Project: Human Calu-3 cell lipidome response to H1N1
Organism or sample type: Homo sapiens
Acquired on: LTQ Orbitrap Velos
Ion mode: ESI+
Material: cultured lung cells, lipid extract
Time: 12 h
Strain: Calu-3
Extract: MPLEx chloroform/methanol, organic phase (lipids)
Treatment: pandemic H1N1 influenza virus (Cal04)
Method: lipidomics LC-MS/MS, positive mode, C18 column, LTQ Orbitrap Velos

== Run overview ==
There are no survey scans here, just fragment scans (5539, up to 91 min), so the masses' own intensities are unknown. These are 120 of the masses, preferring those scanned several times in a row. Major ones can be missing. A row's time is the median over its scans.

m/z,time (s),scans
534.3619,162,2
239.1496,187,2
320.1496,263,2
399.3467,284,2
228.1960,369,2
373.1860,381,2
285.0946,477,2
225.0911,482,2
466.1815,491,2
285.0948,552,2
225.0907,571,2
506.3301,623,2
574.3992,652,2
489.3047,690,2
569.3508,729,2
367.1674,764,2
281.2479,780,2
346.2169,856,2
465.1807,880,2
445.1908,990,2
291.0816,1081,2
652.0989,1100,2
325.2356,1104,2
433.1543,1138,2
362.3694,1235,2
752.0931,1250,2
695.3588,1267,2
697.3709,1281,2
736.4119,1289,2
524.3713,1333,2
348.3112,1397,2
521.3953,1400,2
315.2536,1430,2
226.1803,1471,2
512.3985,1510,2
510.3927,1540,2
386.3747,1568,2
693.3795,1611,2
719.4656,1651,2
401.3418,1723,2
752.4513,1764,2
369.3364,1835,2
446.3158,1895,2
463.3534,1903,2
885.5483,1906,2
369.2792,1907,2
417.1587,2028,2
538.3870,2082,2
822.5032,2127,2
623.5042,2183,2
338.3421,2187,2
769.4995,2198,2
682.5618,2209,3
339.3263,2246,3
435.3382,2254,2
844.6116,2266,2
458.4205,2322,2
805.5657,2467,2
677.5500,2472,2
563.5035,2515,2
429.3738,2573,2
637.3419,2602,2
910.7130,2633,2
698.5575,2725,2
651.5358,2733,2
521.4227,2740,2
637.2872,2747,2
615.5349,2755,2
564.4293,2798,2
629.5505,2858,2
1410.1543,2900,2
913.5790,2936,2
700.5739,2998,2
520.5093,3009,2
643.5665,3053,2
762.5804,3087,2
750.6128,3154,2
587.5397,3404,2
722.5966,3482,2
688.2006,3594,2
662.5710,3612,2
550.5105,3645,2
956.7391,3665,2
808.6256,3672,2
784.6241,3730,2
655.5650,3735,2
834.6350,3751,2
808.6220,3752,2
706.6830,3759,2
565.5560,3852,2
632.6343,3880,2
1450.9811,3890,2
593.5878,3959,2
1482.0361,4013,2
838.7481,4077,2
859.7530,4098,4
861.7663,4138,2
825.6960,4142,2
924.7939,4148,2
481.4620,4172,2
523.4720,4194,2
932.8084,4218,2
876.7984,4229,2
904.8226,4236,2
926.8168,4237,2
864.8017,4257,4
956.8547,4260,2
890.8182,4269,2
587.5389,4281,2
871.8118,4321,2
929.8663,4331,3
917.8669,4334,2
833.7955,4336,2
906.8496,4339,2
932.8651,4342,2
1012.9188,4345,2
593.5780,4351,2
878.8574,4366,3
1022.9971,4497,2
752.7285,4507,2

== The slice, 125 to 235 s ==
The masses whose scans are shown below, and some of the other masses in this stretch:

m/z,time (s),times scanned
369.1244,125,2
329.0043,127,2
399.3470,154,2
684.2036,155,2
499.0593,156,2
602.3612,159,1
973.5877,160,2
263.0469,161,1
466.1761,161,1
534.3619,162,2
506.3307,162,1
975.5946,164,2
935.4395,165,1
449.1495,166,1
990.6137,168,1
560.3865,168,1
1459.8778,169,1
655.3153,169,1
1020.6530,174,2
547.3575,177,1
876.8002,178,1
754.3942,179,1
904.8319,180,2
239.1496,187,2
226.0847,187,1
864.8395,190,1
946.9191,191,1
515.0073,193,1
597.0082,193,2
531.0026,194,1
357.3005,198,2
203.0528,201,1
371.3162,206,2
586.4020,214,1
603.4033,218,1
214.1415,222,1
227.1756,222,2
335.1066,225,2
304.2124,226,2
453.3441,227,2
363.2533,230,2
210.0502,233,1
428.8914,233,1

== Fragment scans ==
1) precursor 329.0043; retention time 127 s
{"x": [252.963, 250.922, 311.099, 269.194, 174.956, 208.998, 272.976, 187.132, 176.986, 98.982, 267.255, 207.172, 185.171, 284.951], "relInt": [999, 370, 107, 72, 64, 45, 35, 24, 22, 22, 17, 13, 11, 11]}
Ion formula probably C10H14KN2O4S2+. A better scan would help confirm this. (p = 0.56).
Peaks:
- 252.963 C8H8KNO2S2+•

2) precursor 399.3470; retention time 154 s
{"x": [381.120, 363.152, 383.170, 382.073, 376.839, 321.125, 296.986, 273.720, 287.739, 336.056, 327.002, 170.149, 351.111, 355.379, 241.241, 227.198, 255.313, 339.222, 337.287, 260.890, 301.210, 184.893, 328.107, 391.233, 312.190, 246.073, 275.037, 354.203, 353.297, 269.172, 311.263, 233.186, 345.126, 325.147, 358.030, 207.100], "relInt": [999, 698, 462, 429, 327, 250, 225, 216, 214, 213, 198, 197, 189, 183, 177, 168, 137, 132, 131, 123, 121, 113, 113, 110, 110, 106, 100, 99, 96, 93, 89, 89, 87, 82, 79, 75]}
The ion is C24H47O4+. A better scan would help confirm this. Much of the strong signal is not assigned to this ion.

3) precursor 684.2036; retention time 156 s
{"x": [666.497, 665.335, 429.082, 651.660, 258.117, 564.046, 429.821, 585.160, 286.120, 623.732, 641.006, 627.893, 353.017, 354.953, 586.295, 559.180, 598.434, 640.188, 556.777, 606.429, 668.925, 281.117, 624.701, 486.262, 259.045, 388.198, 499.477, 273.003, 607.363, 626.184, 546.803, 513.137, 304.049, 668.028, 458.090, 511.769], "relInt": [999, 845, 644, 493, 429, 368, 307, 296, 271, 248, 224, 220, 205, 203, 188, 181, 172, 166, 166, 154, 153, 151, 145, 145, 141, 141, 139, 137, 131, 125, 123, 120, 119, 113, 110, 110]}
Reads as siloxane background ion. A better scan would help confirm this. (p = 0.93)

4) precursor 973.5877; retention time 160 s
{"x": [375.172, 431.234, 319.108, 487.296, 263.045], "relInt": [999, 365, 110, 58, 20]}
Ion formula probably C58H87O8P2+. (p = 0.83)

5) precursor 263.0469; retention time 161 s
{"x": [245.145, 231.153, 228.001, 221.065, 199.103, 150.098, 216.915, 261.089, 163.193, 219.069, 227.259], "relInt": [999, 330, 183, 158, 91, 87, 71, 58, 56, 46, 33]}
Ion formula probably C13H12O4P+. A better scan would help confirm this.

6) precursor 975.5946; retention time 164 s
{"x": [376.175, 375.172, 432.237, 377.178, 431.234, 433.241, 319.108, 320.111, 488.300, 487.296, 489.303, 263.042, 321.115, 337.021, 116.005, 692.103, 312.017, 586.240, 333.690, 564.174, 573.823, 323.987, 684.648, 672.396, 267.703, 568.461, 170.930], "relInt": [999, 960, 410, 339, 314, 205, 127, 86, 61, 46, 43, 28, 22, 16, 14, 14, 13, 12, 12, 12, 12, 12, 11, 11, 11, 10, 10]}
Ion formula probably C58H87O8P2+. The selected precursor is its M+2 isotope peak. (p = 0.80)

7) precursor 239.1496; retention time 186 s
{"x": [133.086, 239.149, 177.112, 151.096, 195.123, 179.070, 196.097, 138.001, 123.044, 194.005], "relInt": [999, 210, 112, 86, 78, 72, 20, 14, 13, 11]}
[M+H]+ of C10H22O6: pentaethylene glycol, OCCOCCOCCOCCOCCO. (p = 0.93).
Peaks:
- 239.149 C10H23O6+ (precursor)
- 195.123 C8H19O5+ (C2H4O lost)
- 177.112 C8H17O4+ (C2H6O2 lost)
- 151.096 C6H15O4+ (C4H8O2 lost)
- 133.086 C6H13O3+ (C4H10O3 lost)
Structure candidates for C10H22O6 [M+H]+, most likely first:
- pentaethylene glycol, OCCOCCOCCOCCOCCO 0.93
- other 0.07

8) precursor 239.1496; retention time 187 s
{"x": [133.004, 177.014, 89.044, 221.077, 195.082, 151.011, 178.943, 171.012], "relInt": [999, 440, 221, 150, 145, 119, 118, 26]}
The ion is C10H23O6+. A better scan would help confirm this. Much of the strong signal is not assigned to this ion.

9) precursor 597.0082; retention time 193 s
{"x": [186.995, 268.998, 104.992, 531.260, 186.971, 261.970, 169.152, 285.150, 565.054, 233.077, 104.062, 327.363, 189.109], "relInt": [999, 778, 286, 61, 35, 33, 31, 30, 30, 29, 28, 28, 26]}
Likely salt cluster ion: C14H21O14Na8+. (p = 0.94)

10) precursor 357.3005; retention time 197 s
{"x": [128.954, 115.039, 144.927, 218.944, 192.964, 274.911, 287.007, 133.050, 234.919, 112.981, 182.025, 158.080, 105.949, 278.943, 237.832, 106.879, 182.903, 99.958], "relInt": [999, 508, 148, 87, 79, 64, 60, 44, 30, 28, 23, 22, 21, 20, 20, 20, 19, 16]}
C21H41O4+; most likely C21H40O4 as [M+H]+. No structure assigned. Much of the strong signal is not assigned to this ion.

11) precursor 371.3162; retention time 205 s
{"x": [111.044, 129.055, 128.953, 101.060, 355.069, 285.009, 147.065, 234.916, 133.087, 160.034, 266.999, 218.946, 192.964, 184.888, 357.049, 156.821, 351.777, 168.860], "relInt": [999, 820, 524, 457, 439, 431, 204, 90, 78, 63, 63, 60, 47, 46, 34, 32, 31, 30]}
[M+H]+ of C22H42O4; best candidate, uncertain: Di(2-ethylhexyl) adipate, CCCCC(CC)COC(=O)CCCCC(=O)OCC(CC)CCCC. A better scan would help confirm this. (p = 0.65).
Peaks:
- 147.065 C6H11O4+
- 129.055 C6H9O3+
- 111.044 C6H7O2+
- 101.060 C5H9O2+
Structure candidates for C22H42O4 [M+H]+, most likely first:
- Di(2-ethylhexyl) adipate, CCCCC(CC)COC(=O)CCCCC(=O)OCC(CC)CCCC 0.65
- Dioctyl adipate, CCCCCCCCOC(=O)CCCCC(=O)OCCCCCCCC 0.09
- other 0.26

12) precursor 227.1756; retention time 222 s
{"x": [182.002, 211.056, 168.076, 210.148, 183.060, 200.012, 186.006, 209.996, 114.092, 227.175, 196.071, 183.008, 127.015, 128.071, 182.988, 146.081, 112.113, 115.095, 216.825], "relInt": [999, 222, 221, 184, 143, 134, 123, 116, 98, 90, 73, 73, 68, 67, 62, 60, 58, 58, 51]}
Ion formula probably C12H23N2O2+. A better scan would help confirm this. Much of the strong signal is not assigned to this ion.

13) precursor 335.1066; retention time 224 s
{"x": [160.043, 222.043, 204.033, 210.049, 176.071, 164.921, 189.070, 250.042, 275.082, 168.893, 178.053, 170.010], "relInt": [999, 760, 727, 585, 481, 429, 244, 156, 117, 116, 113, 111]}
[M+H]+ of C16H18N2O4S; a weak lead is Penicillin G, CC1(C)SC2C(NC(=O)Cc3ccccc3)C(=O)N2C1C(=O)O or something close to it. (p = 0.51).
Peaks:
- 210.049 C14H10S+•
- 204.033 C7H10NO4S+ (C9H9N lost)
- 178.053 C6H12NO3S+ (C10H7NO lost)
- 176.071 C10H10NO2+ (C6H9NO2S lost)
- 160.043 C6H10NO2S+ (C10H9NO2 lost)

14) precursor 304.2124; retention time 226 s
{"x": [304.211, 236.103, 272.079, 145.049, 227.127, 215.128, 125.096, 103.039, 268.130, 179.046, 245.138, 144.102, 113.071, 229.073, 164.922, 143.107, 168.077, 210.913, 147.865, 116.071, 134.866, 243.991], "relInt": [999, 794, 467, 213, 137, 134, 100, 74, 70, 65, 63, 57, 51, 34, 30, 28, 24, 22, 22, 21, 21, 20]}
The ion is C15H30NO5+. A better scan would help confirm this.

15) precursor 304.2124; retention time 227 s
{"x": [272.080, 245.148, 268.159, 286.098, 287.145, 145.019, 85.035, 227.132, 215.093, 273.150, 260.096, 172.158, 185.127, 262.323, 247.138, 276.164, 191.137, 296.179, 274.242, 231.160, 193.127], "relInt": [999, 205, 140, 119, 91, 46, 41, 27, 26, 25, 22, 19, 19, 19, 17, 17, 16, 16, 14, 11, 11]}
The ion is C15H30NO5+. A better scan would help confirm this. Much of the strong signal is not assigned to this ion.

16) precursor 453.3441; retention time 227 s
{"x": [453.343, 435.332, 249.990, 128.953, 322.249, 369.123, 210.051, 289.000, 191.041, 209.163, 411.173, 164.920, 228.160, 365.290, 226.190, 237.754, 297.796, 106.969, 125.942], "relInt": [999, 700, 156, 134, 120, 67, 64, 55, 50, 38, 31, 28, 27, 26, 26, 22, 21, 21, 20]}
[M+H]+ of C24H44N4O4; best candidate, uncertain: O=C1CCCCCNC(=O)CCCCCNC(=O)CCCCCNC(=O)CCCCCN1. A better scan would help confirm this. (p = 0.56).
Peaks:
- 453.343 C24H45N4O4+ (precursor)
- 435.332 C24H43N4O3+ (H2O lost)
- 322.249 C18H32N3O2+ (C6H13NO2 lost)
- 210.051 C8H8N3O4+
Structure candidates for C24H44N4O4 [M+H]+, most likely first:
- O=C1CCCCCNC(=O)CCCCCNC(=O)CCCCCNC(=O)CCCCCN1 0.56
- other 0.44

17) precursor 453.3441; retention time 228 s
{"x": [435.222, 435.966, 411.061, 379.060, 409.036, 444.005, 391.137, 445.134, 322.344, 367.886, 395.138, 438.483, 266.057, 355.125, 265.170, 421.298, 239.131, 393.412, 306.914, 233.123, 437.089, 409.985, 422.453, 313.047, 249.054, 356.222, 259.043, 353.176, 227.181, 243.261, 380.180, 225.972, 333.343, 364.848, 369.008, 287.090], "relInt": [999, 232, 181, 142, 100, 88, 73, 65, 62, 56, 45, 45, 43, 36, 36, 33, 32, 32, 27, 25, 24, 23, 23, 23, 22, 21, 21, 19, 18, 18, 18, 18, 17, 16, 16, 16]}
The ion is C24H45N4O4+. A better scan would help confirm this. Much of the strong signal is not assigned to this ion.

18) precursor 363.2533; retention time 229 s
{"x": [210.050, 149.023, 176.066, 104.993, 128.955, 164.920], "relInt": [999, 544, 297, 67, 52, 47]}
Ion formula probably C22H35O4+. Much of the strong signal is not assigned to this ion.

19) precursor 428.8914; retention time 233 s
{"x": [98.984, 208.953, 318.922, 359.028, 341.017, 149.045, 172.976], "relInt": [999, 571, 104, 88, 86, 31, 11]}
[M+H]+ of C9H15Cl6O4P; probably Tris(1,3-dichloro-2-propyl) phosphate, O=P(OC(CCl)CCl)(OC(CCl)CCl)OC(CCl)CCl or a near isomer. (p = 0.77). Likely class: Organic phosphoric acids and derivatives.
Peaks:
- 208.953 C3H8Cl2O4P+
Structure candidates for C9H15Cl6O4P [M+H]+, most likely first:
- Tris(1,3-dichloro-2-propyl) phosphate, O=P(OC(CCl)CCl)(OC(CCl)CCl)OC(CCl)CCl 0.40
- other 0.60

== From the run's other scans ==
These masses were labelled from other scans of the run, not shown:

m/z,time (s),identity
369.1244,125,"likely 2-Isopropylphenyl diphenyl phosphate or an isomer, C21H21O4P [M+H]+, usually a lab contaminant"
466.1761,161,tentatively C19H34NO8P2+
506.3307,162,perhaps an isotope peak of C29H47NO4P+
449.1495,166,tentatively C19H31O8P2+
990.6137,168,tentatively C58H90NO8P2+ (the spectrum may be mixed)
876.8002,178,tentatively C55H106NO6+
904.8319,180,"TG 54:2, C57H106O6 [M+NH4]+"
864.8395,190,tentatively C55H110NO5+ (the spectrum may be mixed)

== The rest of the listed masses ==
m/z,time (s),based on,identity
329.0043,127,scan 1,tentatively C10H14KN2O4S2+
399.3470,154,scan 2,probably C24H47O4+ (the spectrum may be mixed)
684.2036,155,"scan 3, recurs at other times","probably a siloxane background ion (perhaps background, or a peak's tail)"
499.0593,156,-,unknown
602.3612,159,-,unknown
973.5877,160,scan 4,tentatively C58H87O8P2+
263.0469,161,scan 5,tentatively C13H12O4P+
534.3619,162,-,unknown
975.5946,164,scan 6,perhaps an isotope peak of C58H87O8P2+
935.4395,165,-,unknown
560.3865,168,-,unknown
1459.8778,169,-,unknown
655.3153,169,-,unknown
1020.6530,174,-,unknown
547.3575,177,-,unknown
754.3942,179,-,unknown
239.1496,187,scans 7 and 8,"pentaethylene glycol, C10H22O6 [M+H]+, usually a lab contaminant"
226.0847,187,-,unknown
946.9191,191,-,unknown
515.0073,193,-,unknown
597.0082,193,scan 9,probably a salt cluster ion
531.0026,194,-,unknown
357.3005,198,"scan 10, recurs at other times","probably C21H40O4 [M+H]+ (the spectrum may be mixed) (perhaps background, or a peak's tail)"
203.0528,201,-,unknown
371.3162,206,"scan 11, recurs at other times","tentatively Di(2-ethylhexyl) adipate, C22H42O4 [M+H]+, usually a lab contaminant (perhaps background, or a peak's tail)"
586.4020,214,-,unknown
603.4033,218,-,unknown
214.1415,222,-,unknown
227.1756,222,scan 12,tentatively C12H23N2O2+ (the spectrum may be mixed)
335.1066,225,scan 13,"tentatively Penicillin G or an isomer, C16H18N2O4S [M+H]+"
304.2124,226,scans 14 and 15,probably C15H30NO5+
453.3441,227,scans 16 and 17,"tentatively O=C1CCCCCNC(=O)CCCCCNC(=O)CCCCCNC(=O)CCCCCN1, C24H44N4O4 [M+H]+, usually a lab contaminant"
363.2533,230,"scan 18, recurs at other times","tentatively C22H35O4+ (the spectrum may be mixed) (perhaps background, or a peak's tail)"
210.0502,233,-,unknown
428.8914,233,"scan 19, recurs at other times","likely Tris(1,3-dichloro-2-propyl) phosphate or an isomer, C9H15Cl6O4P [M+H]+, usually a lab contaminant (perhaps background, or a peak's tail)"